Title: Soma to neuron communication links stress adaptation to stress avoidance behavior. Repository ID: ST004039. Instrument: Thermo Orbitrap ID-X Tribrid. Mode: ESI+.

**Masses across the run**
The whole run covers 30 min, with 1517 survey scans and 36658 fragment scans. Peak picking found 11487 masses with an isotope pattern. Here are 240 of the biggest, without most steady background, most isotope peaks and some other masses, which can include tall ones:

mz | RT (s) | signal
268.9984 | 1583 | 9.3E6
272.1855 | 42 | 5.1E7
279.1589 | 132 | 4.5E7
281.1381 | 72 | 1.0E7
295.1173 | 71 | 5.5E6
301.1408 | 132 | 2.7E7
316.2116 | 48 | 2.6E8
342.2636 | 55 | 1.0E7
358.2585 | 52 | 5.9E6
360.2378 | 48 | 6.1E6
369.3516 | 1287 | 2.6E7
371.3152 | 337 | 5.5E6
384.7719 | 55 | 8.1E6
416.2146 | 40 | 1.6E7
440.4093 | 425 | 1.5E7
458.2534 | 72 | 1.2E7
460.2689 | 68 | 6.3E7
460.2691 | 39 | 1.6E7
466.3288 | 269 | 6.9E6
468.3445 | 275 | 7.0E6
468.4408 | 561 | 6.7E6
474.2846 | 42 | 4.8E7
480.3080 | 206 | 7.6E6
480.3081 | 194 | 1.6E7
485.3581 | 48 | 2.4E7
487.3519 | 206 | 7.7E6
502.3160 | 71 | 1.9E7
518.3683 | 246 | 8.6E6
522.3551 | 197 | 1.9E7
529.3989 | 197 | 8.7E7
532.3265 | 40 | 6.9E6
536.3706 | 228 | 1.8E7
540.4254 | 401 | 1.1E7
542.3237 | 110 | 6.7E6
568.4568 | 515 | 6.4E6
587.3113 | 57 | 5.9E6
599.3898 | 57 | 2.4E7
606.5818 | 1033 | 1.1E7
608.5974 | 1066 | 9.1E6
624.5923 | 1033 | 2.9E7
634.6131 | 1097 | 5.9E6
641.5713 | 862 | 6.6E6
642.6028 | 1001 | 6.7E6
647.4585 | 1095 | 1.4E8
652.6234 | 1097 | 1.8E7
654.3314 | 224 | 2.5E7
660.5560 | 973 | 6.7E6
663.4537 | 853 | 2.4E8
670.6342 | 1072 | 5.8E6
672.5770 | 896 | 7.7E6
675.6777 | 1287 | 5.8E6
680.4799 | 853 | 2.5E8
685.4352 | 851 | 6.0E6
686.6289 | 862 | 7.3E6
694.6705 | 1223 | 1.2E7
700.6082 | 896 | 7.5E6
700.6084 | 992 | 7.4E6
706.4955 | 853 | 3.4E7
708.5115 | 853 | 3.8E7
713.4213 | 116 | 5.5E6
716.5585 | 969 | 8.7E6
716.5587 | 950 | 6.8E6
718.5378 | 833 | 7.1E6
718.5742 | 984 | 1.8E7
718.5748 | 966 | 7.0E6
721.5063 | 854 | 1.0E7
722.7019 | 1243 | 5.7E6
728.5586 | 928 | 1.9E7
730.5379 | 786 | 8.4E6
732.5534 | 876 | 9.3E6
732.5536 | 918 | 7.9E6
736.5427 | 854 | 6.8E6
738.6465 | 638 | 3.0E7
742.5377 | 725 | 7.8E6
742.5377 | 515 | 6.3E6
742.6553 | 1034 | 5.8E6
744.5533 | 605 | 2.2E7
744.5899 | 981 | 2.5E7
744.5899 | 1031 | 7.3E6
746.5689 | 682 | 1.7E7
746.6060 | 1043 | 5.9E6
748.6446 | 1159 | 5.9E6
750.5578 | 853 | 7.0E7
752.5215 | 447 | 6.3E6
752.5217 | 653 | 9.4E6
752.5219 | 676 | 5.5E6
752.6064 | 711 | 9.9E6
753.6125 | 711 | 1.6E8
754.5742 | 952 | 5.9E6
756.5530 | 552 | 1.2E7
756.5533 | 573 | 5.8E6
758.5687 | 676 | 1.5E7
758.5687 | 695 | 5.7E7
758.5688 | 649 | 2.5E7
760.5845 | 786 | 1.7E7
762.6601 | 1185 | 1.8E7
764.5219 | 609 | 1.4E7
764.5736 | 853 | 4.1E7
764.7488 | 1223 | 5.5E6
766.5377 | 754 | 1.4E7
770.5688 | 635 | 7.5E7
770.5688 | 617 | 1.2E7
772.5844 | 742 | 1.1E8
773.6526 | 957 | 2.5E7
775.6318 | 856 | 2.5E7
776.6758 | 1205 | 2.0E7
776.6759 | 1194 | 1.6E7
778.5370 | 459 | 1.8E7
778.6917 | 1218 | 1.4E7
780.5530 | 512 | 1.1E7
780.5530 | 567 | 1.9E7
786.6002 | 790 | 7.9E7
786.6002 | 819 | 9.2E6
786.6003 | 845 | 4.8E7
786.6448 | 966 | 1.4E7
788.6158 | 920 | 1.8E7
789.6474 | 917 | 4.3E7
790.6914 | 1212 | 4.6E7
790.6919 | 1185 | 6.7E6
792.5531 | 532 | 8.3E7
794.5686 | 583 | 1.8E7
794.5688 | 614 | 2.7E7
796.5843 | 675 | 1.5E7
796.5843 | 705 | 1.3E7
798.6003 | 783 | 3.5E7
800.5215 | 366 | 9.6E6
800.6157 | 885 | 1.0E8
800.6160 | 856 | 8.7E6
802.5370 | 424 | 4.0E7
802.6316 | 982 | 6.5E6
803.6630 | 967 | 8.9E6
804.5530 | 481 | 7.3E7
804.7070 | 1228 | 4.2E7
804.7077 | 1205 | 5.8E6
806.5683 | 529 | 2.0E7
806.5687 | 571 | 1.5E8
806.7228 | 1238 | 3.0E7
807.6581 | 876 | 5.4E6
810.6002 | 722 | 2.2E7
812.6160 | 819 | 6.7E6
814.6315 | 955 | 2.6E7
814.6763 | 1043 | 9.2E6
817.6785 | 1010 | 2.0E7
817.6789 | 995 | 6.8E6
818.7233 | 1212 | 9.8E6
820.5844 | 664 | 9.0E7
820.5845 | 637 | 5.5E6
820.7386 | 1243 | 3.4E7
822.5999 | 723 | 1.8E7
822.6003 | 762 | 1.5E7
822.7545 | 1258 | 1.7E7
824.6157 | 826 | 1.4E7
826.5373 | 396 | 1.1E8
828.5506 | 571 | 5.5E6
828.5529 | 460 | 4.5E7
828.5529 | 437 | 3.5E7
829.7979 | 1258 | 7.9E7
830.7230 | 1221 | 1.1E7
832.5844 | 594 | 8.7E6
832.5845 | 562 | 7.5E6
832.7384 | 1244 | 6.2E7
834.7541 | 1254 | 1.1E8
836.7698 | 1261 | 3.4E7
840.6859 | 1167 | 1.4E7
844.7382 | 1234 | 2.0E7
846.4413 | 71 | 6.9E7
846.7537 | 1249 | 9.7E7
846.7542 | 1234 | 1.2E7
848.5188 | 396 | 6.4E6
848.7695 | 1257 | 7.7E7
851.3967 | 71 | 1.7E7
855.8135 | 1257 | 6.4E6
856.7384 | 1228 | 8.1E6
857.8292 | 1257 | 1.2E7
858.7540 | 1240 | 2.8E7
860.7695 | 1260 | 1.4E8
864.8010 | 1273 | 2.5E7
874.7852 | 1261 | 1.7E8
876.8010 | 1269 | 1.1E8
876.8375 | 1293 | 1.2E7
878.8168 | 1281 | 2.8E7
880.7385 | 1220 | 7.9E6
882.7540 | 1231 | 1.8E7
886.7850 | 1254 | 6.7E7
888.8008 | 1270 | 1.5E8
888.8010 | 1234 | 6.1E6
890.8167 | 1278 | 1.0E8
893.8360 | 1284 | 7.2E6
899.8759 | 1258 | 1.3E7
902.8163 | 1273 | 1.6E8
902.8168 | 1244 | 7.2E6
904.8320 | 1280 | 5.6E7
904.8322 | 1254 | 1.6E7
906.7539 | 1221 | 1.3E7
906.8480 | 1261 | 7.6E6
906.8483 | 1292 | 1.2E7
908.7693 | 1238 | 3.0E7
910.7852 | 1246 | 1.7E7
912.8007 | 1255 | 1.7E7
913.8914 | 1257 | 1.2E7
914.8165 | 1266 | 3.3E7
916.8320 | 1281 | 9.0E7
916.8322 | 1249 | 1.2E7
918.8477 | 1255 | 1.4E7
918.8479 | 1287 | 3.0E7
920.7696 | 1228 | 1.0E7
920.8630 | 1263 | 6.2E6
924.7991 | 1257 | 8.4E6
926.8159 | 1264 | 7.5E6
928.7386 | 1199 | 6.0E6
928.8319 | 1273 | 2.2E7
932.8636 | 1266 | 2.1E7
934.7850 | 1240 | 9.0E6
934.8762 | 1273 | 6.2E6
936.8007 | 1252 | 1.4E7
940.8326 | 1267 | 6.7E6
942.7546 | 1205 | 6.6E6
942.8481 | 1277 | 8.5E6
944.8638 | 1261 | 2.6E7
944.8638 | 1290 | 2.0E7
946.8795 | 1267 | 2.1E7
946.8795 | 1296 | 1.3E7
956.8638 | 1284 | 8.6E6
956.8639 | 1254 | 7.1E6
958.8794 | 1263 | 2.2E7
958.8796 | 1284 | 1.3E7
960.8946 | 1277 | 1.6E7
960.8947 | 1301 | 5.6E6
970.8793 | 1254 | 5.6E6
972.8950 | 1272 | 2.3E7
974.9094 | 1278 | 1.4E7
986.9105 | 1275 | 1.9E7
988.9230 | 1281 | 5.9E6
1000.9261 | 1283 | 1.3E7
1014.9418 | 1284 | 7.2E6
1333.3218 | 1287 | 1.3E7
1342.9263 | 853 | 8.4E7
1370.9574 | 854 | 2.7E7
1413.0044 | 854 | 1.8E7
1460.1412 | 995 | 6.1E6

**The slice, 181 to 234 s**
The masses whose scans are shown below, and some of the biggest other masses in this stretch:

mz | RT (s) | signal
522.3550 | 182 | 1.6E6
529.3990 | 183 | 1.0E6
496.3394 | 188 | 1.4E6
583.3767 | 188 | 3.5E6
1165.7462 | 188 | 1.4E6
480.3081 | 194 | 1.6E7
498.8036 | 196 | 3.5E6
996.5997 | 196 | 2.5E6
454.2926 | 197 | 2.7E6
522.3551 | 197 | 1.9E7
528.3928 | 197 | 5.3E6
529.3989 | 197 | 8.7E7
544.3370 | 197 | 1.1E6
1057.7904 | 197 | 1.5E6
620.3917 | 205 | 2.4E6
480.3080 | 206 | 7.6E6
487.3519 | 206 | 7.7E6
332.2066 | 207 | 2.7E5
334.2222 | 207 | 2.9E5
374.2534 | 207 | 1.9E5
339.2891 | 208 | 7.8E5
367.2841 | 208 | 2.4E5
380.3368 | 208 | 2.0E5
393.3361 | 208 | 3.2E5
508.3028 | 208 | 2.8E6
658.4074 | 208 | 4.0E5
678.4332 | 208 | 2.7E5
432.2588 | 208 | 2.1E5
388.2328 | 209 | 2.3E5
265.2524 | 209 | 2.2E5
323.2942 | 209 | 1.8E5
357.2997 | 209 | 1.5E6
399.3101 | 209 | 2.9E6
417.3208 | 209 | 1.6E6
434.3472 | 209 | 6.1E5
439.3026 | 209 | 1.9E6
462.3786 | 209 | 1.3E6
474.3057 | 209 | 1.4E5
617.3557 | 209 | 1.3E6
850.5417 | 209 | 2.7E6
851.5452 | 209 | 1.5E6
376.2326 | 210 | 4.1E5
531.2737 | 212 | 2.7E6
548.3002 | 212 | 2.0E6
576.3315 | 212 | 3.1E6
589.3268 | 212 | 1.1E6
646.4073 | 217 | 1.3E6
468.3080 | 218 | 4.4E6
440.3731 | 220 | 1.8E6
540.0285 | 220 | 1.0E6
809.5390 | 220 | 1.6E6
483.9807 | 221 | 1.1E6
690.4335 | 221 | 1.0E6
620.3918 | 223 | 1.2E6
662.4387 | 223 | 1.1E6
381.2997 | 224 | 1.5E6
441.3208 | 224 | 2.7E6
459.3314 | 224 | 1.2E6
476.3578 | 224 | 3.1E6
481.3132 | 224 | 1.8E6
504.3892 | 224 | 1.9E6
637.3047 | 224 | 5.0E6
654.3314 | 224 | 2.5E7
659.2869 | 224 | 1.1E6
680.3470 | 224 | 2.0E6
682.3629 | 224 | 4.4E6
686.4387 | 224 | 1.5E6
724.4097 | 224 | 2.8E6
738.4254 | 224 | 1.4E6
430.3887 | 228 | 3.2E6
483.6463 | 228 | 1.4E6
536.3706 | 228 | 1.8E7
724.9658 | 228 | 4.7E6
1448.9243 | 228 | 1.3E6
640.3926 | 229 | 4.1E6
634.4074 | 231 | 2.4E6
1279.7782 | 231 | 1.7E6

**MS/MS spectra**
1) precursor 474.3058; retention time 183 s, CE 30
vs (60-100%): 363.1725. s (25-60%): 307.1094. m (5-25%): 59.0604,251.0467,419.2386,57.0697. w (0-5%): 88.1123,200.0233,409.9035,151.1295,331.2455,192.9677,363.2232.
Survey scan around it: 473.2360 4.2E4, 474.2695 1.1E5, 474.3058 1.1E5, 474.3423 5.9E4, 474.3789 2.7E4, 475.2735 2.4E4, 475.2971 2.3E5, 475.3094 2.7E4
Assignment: By mass alone: 59.0604 C2H7N2+, 57.0697 C4H9+. No formula scored well. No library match. The spectrum may be mixed.

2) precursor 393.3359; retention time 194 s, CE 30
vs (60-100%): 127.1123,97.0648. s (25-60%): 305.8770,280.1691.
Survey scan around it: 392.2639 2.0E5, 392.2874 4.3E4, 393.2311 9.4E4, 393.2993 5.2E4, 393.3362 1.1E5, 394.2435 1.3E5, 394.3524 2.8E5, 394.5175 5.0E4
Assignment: Best ion formula, uncertain: C25H45O3+. The spectrum may be mixed.
Peak assignments:
- m/z 97.0648 C6H9O+
- m/z 127.1123 C8H15O+

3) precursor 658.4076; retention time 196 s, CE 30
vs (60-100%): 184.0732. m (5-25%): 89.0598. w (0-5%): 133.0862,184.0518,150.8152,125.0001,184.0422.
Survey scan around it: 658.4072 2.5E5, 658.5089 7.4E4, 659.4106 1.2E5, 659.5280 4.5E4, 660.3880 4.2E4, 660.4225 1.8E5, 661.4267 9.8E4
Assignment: Tentatively the lipid PS O-28:4 (C34H60NO9P, [M+H]+).
Peak assignments:
- m/z 184.0732 C5H15NO4P+

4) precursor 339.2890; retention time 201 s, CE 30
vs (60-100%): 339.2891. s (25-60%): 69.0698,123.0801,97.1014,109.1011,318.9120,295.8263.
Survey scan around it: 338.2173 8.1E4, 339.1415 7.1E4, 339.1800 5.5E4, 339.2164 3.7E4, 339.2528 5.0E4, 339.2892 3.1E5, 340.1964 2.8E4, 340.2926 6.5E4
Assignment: The ion is C21H39O3+. May be an in-source fragment.
Peak assignments:
- m/z 69.0698 C5H9+
- m/z 97.1014 C7H13+
- m/z 109.1011 C8H13+
- m/z 123.0801 C8H11O+
- m/z 339.2891 precursor

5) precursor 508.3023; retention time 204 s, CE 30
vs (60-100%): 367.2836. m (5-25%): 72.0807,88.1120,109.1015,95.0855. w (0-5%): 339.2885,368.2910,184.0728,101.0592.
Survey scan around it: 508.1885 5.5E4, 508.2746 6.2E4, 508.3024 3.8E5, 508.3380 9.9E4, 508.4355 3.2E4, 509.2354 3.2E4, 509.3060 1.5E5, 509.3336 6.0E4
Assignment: C24H47NO8P+; most likely C24H46NO8P as [M+H]+. No structure assigned. Likely class: Glycerophospholipids.
Candidates for C24H46NO8P [M+H]+, with the chance of each:
- CCCCCCCCC=CCCCCCCCC(=O)OCC(COP(=O)(O)OCCN)OC=O (in silico) 7%
- CCCCCCCCC=CCCCCCCCC(=O)OC(COC=O)COP(=O)(O)OCCN (in silico) 4%
- not listed 89%
Peak assignments:
- m/z 72.0807 C4H10N+
- m/z 88.1120 C5H14N+
- m/z 95.0855 C7H11+
- m/z 109.1015 C8H13+
- m/z 184.0728 C5H15NO4P+
- m/z 339.2885 C21H39O3+ (C3H8NO5P lost)
- m/z 367.2836 C22H39O4+ (C2H8NO4P lost)
- m/z 368.2910 C18H43NO4P+ (C6H4O4 lost)

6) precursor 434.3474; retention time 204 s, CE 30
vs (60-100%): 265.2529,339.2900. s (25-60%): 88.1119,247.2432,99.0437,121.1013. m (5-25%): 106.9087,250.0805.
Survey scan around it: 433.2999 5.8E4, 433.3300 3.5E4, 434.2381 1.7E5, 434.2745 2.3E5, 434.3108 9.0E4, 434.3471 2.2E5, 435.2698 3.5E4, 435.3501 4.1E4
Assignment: Best ion formula, uncertain: C23H48NO6+. The spectrum may be mixed.

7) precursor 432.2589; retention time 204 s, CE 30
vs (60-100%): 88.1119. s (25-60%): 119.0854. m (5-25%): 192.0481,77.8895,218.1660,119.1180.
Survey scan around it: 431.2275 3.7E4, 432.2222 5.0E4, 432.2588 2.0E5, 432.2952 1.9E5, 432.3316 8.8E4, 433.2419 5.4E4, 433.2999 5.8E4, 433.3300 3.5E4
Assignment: By mass alone: 119.1180 C5H15N2O+, 119.0854 C9H11+, 88.1119 C5H14N+. No formula scored well. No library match. The spectrum may be mixed.

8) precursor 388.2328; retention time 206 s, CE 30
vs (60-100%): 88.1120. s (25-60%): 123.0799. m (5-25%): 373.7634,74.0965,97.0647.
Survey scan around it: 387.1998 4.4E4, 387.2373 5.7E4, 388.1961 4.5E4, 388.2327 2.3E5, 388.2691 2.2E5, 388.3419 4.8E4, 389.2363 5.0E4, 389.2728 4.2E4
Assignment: Best ion formula, uncertain: C19H34NO7+. The spectrum may be mixed.
Peak assignments:
- m/z 74.0965 C4H12N+
- m/z 88.1120 C5H14N+
- m/z 97.0647 C6H9O+
- m/z 123.0799 C8H11O+

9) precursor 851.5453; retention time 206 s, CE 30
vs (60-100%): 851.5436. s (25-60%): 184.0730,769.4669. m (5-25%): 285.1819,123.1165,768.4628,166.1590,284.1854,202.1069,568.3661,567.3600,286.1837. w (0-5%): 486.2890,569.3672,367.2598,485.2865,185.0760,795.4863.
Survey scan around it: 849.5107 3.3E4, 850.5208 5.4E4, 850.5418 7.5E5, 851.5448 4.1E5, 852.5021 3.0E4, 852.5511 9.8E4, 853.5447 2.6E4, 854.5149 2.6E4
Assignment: By mass alone: 166.1590 C11H20N+, 123.1165 C9H15+. No formula scored well. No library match.

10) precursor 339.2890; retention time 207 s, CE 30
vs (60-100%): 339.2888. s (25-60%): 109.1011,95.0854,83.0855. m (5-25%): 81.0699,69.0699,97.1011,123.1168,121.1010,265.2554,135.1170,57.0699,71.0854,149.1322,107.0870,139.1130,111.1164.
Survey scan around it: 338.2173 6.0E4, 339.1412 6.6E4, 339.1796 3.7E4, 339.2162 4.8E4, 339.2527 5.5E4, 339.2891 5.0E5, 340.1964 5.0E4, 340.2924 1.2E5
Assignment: The ion is C21H39O3+. Likely class: Glycerolipids. May be an in-source fragment.
Peak assignments:
- m/z 57.0699 C4H9+
- m/z 69.0699 C5H9+
- m/z 71.0854 C5H11+
- m/z 81.0699 C6H9+
- m/z 83.0855 C6H11+
- m/z 95.0854 C7H11+
- m/z 97.1011 C7H13+
- m/z 109.1011 C8H13+
- m/z 111.1164 C8H15+
- m/z 121.1010 C9H13+
- m/z 123.1168 C9H15+
- m/z 135.1170 C10H15+
- m/z 149.1322 C11H17+ (C10H22O3 lost)
- m/z 339.2888 precursor

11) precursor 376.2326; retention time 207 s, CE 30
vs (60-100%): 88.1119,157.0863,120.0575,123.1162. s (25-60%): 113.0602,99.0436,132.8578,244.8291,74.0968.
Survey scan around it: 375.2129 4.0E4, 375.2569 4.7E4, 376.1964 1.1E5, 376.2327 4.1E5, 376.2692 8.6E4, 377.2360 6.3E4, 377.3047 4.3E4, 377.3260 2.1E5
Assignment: Best ion formula, uncertain: C18H34NO7+. A better scan would help confirm this.
Peak assignments:
- m/z 74.0968 C4H12N+
- m/z 88.1119 C5H14N+
- m/z 99.0436 C5H7O2+
- m/z 113.0602 C6H9O2+
- m/z 120.0575 C8H8O+•
- m/z 123.1162 C9H15+
- m/z 157.0863 C8H13O3+

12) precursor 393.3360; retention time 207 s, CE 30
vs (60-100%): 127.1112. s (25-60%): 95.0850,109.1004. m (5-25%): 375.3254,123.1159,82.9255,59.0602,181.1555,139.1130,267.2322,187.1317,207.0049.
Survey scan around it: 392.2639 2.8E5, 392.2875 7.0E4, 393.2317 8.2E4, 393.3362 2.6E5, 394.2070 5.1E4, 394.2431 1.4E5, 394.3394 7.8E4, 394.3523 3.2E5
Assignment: Best ion formula, uncertain: C25H45O3+.
Peak assignments:
- m/z 95.0850 C7H11+
- m/z 109.1004 C8H13+
- m/z 123.1159 C9H15+
- m/z 127.1112 C8H15O+
- m/z 187.1317 C10H19O3+
- m/z 267.2322 C17H31O2+ (C8H14O lost)
- m/z 375.3254 C25H43O2+ (H2O lost)

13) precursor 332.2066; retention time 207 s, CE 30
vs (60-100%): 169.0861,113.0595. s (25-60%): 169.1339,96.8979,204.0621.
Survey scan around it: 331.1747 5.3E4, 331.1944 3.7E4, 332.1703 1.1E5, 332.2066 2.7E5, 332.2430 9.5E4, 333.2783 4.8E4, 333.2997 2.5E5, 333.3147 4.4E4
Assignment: Best ion formula, uncertain: C16H30NO6+. A better scan would help confirm this.
Peak assignments:
- m/z 113.0595 C6H9O2+
- m/z 169.0861 C9H13O3+ (C7H17NO3 lost)

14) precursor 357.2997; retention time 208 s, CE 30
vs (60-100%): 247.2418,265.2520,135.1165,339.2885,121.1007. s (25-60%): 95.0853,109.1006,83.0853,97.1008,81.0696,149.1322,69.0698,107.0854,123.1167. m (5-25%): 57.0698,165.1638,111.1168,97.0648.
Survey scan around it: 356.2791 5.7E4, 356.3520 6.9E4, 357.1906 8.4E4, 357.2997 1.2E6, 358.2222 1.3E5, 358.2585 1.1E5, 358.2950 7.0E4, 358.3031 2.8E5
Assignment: C21H40O4, seen as [M+H]+: MG 18:1. Class: monoacylglycerol.
Peak assignments:
- m/z 57.0698 C4H9+
- m/z 69.0698 C5H9+
- m/z 81.0696 C6H9+
- m/z 83.0853 C6H11+
- m/z 95.0853 C7H11+
- m/z 97.0648 C6H9O+
- m/z 97.1008 C7H13+
- m/z 107.0854 C8H11+
- m/z 109.1006 C8H13+
- m/z 111.1168 C8H15+
- m/z 121.1007 C9H13+
- m/z 123.1167 C9H15+
- m/z 135.1165 C10H15+
- m/z 149.1322 C11H17+
- m/z 165.1638 C12H21+ (C9H20O4 lost)
- m/z 247.2418 C18H31+
- m/z 265.2520 C18H33O+ (C3H8O3 lost)
- m/z 339.2885 C21H39O3+ (H2O lost)

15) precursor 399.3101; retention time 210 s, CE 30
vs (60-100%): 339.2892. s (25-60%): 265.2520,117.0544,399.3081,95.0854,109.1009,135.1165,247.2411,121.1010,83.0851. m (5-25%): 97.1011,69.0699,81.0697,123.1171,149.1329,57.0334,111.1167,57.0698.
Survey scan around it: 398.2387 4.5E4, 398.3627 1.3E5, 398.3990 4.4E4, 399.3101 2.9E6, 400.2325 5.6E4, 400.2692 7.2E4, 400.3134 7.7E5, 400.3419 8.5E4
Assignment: Best ion formula, uncertain: C23H43O5+.
Peak assignments:
- m/z 57.0334 C3H5O+
- m/z 57.0698 C4H9+
- m/z 69.0699 C5H9+
- m/z 81.0697 C6H9+
- m/z 83.0851 C6H11+
- m/z 95.0854 C7H11+
- m/z 97.1011 C7H13+
- m/z 109.1009 C8H13+
- m/z 111.1167 C8H15+
- m/z 117.0544 C5H9O3+
- m/z 121.1010 C9H13+
- m/z 123.1171 C9H15+
- m/z 135.1165 C10H15+
- m/z 149.1329 C11H17+
- m/z 247.2411 C18H31+ (C5H12O5 lost)
- m/z 265.2520 C18H33O+ (C5H10O4 lost)
- m/z 339.2892 C21H39O3+ (C2H4O2 lost)
- m/z 399.3081 precursor

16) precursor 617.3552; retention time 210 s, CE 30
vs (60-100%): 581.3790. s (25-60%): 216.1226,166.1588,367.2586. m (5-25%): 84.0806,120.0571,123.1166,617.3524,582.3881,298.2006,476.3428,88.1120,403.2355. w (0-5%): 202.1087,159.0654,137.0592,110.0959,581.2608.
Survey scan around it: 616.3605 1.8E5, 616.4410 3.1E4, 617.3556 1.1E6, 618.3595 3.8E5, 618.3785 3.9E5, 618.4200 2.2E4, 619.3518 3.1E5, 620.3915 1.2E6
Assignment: Losses from the precursor: HCl to 581.3790. By mass alone: 166.1588 C11H20N+, 123.1166 C9H15+, 88.1120 C5H14N+, 84.0806 C5H10N+. Often a marker: 84.0806 (lysine or pipecolate immonium); isomers are possible. No formula scored well. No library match.

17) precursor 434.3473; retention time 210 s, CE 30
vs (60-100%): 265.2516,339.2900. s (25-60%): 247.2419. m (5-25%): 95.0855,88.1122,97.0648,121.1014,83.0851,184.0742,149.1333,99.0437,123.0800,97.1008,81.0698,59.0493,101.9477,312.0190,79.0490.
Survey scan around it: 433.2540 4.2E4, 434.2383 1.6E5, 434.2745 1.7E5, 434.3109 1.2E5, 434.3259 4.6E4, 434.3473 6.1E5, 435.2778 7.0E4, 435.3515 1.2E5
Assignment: Best ion formula, uncertain: C23H48NO6+.

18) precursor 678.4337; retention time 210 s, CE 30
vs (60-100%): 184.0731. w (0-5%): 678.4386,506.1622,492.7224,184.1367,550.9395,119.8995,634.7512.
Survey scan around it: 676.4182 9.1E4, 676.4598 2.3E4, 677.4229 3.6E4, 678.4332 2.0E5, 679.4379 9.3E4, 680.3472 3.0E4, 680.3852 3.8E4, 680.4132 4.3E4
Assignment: Tentative formulas, best first: C34H65NO10P+ 0.57. If right, neutral C34H64NO10P, [M+H]+. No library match.

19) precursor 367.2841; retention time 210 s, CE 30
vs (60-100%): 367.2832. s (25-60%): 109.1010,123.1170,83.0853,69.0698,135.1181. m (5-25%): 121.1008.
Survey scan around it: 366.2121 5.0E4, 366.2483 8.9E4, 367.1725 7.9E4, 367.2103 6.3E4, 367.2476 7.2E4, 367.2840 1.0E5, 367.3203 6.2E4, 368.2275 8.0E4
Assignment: The ion is C22H39O4+.
Candidates for C22H38O4 [M+H]+, with the chance of each:
- plakortide H, CCC=CC(CC)CC(C)=CC1(CC)CC(CC)C(CC(=O)OC)OO1 16%
- CC(=O)OC(C)CCC1C(C)(OC(C)=O)CCC2C(C)(C)CCCC21C 15%
- CC(=O)OC1(C)CCC2C(C)(C)CCCC2(C)C1CCC(C)CC(=O)O 9%
- not listed 60%
Peak assignments:
- m/z 69.0698 C5H9+
- m/z 83.0853 C6H11+
- m/z 109.1010 C8H13+
- m/z 121.1008 C9H13+
- m/z 123.1170 C9H15+
- m/z 367.2832 precursor

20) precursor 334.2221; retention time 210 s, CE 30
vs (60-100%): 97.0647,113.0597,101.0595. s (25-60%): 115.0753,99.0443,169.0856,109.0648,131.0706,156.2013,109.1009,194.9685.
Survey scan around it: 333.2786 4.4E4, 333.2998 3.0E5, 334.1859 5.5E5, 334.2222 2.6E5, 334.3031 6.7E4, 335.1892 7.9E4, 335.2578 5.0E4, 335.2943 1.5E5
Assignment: C16H32NO6+; most likely C16H28O6 as [M+NH4]+. No structure assigned. The spectrum may be mixed.
Peak assignments:
- m/z 97.0647 C6H9O+
- m/z 99.0443 C5H7O2+
- m/z 101.0595 C5H9O2+
- m/z 109.0648 C7H9O+
- m/z 109.1009 C8H13+
- m/z 113.0597 C6H9O2+
- m/z 115.0753 C6H11O2+
- m/z 131.0706 C6H11O3+
- m/z 169.0856 C9H13O3+

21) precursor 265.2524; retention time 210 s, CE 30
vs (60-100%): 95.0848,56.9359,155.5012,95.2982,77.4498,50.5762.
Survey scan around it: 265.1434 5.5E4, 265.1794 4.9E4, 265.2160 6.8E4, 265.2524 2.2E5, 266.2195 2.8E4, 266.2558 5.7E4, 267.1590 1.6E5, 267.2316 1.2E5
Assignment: Appears at about the same time as scan 14, whose fragments include this mass, so it may be a piece broken off in the ion source. Going by this scan only: The ion is C18H33O+. A better scan would help confirm this. Much of the strong signal is not assigned to this ion.

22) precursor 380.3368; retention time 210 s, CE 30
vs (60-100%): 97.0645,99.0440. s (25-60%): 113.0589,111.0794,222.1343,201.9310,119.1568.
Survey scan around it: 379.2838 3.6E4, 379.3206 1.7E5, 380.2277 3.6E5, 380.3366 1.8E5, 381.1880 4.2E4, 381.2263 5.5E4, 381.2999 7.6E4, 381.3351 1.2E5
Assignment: Best ion formula, uncertain: C20H46NO5+. Another ion of the same compound would help confirm this. The spectrum may be mixed.
Peak assignments:
- m/z 97.0645 C6H9O+
- m/z 99.0440 C5H7O2+
- m/z 111.0794 C7H11O+
- m/z 113.0589 C6H9O2+

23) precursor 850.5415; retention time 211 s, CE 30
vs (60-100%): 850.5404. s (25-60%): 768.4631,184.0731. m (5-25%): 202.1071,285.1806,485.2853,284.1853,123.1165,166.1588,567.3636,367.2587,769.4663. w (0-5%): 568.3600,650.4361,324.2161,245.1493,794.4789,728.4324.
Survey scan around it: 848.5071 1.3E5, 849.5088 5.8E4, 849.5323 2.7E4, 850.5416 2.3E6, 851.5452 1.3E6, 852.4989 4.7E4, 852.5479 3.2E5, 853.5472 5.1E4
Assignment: By mass alone: 166.1588 C11H20N+, 123.1165 C9H15+. No formula scored well. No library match.

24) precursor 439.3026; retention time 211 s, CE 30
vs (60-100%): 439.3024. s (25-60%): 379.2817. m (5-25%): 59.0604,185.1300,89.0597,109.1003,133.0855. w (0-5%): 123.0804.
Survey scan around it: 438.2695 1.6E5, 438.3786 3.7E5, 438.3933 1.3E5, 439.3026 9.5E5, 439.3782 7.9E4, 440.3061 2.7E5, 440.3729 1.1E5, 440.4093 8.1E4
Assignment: Elutes with scan 6, and the two masses fit one molecule, C23H44O6, as [M+NH4]+ there and [M+Na]+ here. So this ion is probably C23H44NaO6+.
Peak assignments:
- m/z 109.1003 C8H13+
- m/z 123.0804 C8H11O+
- m/z 379.2817 C21H40NaO4+ (C2H4O2 lost)
- m/z 439.3024 precursor

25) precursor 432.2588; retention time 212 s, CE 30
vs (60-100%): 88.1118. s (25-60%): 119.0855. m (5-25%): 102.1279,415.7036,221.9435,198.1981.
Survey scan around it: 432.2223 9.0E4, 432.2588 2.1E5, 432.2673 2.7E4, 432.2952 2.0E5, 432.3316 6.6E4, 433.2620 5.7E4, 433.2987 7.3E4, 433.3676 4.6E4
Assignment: By mass alone: 119.0855 C9H11+, 102.1279 C6H16N+, 88.1118 C5H14N+. Tentative formulas, best first: C21H38NO8+ 0.66. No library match. The spectrum may be mixed.

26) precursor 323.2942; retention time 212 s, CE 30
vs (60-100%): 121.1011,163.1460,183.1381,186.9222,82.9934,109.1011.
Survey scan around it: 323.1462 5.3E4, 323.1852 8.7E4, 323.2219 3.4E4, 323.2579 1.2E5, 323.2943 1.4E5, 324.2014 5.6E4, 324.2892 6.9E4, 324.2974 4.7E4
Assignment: Best ion formula, uncertain: C21H39O2+. The spectrum may be mixed.
Candidates for C21H38O2 [M+H]+, with the chance of each:
- C=C1CCC2C(C)(COC)CCCC2(C)C1CCC(C)CCO 7%
- CC(CCO)CCCC1(C)C(C)CCC2(C)C(CO)=CCCC21 (in silico) 4%
- CC(=O)OC1CCCC2(C)C(C(C)CCCC(C)(C)C)CCC12 4%
- not listed 85%
Peak assignments:
- m/z 109.1011 C8H13+
- m/z 121.1011 C9H13+
- m/z 183.1381 C11H19O2+ (C10H20 lost)

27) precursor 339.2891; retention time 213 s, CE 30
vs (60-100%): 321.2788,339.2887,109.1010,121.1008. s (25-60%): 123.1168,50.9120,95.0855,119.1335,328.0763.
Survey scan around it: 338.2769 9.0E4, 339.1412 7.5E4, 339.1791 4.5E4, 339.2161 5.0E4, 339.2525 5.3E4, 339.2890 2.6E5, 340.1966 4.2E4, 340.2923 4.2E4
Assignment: Appears at about the same time as scan 14, and together they fit one molecule, C21H40O4, as [M+H]+ there and [M+H-H2O]+ here. The ion is then C21H39O3+.
Peak assignments:
- m/z 95.0855 C7H11+
- m/z 109.1010 C8H13+
- m/z 121.1008 C9H13+
- m/z 123.1168 C9H15+
- m/z 321.2788 C21H37O2+ (H2O lost)
- m/z 339.2887 precursor

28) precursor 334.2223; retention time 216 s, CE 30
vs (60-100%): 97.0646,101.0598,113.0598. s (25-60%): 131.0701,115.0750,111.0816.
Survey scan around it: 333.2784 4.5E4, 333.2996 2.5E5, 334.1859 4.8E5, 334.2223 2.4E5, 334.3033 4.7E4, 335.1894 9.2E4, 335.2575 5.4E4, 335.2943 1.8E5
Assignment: C16H32NO6+; most likely C16H28O6 as [M+NH4]+. No structure assigned. The spectrum may be mixed.
Peak assignments:
- m/z 97.0646 C6H9O+
- m/z 101.0598 C5H9O2+
- m/z 113.0598 C6H9O2+
- m/z 115.0750 C6H11O2+
- m/z 131.0701 C6H11O3+

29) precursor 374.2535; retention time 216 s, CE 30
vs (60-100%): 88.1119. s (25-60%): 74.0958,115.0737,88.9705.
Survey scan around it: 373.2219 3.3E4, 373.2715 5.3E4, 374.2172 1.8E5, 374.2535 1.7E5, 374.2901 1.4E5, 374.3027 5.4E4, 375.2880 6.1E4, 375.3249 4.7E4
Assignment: Best ion formula, uncertain: C19H36NO6+. A better scan would help confirm this. The spectrum may be mixed.
Peak assignments:
- m/z 74.0958 C4H12N+
- m/z 88.1119 C5H14N+

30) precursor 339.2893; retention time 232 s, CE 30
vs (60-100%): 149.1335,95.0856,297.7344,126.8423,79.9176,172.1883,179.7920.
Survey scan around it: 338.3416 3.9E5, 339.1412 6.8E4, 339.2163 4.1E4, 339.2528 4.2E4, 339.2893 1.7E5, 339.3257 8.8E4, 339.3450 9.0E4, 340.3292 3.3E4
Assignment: This mass peaks at the same time as that of scan 14, and the two masses fit one molecule, C21H40O4, as [M+H]+ there and [M+H-H2O]+ here. So this ion is probably C21H39O3+.

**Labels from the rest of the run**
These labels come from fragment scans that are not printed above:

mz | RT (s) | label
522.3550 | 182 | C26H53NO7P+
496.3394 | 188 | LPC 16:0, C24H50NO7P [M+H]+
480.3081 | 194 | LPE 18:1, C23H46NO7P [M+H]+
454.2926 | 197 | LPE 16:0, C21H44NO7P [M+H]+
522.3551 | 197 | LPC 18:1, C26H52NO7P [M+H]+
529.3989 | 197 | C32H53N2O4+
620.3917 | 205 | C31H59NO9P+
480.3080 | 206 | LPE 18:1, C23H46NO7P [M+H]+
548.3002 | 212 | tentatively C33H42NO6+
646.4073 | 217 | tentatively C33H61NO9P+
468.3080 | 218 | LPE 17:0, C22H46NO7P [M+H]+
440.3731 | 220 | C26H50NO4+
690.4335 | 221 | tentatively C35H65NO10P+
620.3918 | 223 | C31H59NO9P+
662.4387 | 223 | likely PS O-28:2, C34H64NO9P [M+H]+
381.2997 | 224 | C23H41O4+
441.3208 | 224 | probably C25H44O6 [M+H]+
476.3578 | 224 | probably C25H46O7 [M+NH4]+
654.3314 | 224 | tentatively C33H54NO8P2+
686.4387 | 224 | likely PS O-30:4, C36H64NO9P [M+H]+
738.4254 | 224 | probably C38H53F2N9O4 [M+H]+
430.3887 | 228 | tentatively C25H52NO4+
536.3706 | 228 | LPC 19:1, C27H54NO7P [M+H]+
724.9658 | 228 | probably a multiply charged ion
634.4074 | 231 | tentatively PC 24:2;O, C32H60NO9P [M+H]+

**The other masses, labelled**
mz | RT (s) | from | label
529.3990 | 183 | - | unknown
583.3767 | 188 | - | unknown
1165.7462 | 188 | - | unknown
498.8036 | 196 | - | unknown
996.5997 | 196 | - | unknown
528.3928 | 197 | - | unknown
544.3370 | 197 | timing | probably [M+Na]+ of the molecule that gives 522.3551 (LPC 18:1)
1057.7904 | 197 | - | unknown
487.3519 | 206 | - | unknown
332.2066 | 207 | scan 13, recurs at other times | tentatively C16H30NO6+ (perhaps background, or a peak's tail)
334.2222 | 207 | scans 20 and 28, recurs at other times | probably C16H28O6 [M+NH4]+ (the spectrum may be mixed) (perhaps background, or a peak's tail)
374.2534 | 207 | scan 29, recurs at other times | tentatively C19H36NO6+ (the spectrum may be mixed) (perhaps background, or a peak's tail)
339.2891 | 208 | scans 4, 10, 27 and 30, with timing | probably [M+H-H2O]+ of the molecule that gives 357.2997 (putatively MG 18:1)
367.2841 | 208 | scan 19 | C22H39O4+
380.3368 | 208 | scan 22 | tentatively C20H46NO5+ (the spectrum may be mixed)
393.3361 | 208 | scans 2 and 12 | tentatively C25H45O3+ (the spectrum may be mixed)
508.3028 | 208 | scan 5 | probably C24H46NO8P [M+H]+
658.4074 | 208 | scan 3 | tentatively PS O-28:4, C34H60NO9P [M+H]+
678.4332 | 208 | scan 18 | unknown
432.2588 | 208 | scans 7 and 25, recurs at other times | unknown (perhaps background, or a peak's tail)
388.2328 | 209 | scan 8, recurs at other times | tentatively C19H34NO7+ (the spectrum may be mixed) (perhaps background, or a peak's tail)
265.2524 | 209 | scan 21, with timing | C18H33O+, probably an in-source fragment of the molecule that gives 357.2997 (putatively MG 18:1)
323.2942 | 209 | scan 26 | tentatively C21H39O2+ (the spectrum may be mixed)
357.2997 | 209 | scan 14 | putatively MG 18:1, C21H40O4 [M+H]+
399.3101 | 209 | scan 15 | tentatively C23H43O5+
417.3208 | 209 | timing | probably [M+H]+ of the molecule that gives 439.3026 (C23H44O6)
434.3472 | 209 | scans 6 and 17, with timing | probably [M+NH4]+ of the molecule that gives 439.3026 (C23H44O6)
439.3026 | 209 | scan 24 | probably C23H44O6 [M+Na]+
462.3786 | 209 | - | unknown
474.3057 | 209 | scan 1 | unknown
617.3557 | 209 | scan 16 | unknown
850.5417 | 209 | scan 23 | unknown
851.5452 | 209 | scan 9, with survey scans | probably an isotope peak of 850.5417
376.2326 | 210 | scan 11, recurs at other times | tentatively C18H34NO7+ (perhaps background, or a peak's tail)
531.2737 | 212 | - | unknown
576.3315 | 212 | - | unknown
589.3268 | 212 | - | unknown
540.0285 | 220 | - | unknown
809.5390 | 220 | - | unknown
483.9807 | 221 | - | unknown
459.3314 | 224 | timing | probably [M+H]+ of the molecule that gives 476.3578 (C25H46O7)
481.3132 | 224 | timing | probably [M+Na]+ of the molecule that gives 476.3578 (C25H46O7)
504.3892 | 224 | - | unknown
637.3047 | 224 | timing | probably [M+H]+ of the molecule that gives 654.3314 (tentatively C33H50O8P2)
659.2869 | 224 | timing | probably [M+Na]+ of the molecule that gives 654.3314 (tentatively C33H50O8P2)
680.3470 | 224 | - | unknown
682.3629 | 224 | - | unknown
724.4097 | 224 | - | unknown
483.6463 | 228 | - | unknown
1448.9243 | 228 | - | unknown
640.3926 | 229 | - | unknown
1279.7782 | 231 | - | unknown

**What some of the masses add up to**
- At 197 s, 2 masses probably come from one molecule, LPC 18:1 (C26H52NO7P): 522.3551 [M+H]+ and 544.3370 [M+Na]+.
- At 209 s, 3 masses probably come from one molecule, putatively MG 18:1 (C21H40O4): 357.2997 [M+H]+, 339.2891 [M+H-H2O]+ and 265.2524 fragment.
- At 209 s, 3 masses probably come from one molecule, C23H44O6: 439.3026 [M+Na]+, 417.3208 [M+H]+ and 434.3472 [M+NH4]+.
- At 224 s, 3 masses probably come from one molecule, C25H46O7: 476.3578 [M+NH4]+, 459.3314 [M+H]+ and 481.3132 [M+Na]+.
- At 224 s, 3 masses probably come from one molecule, C33H50O8P2: 654.3314 [M+NH4]+, 637.3047 [M+H]+ and 659.2869 [M+Na]+.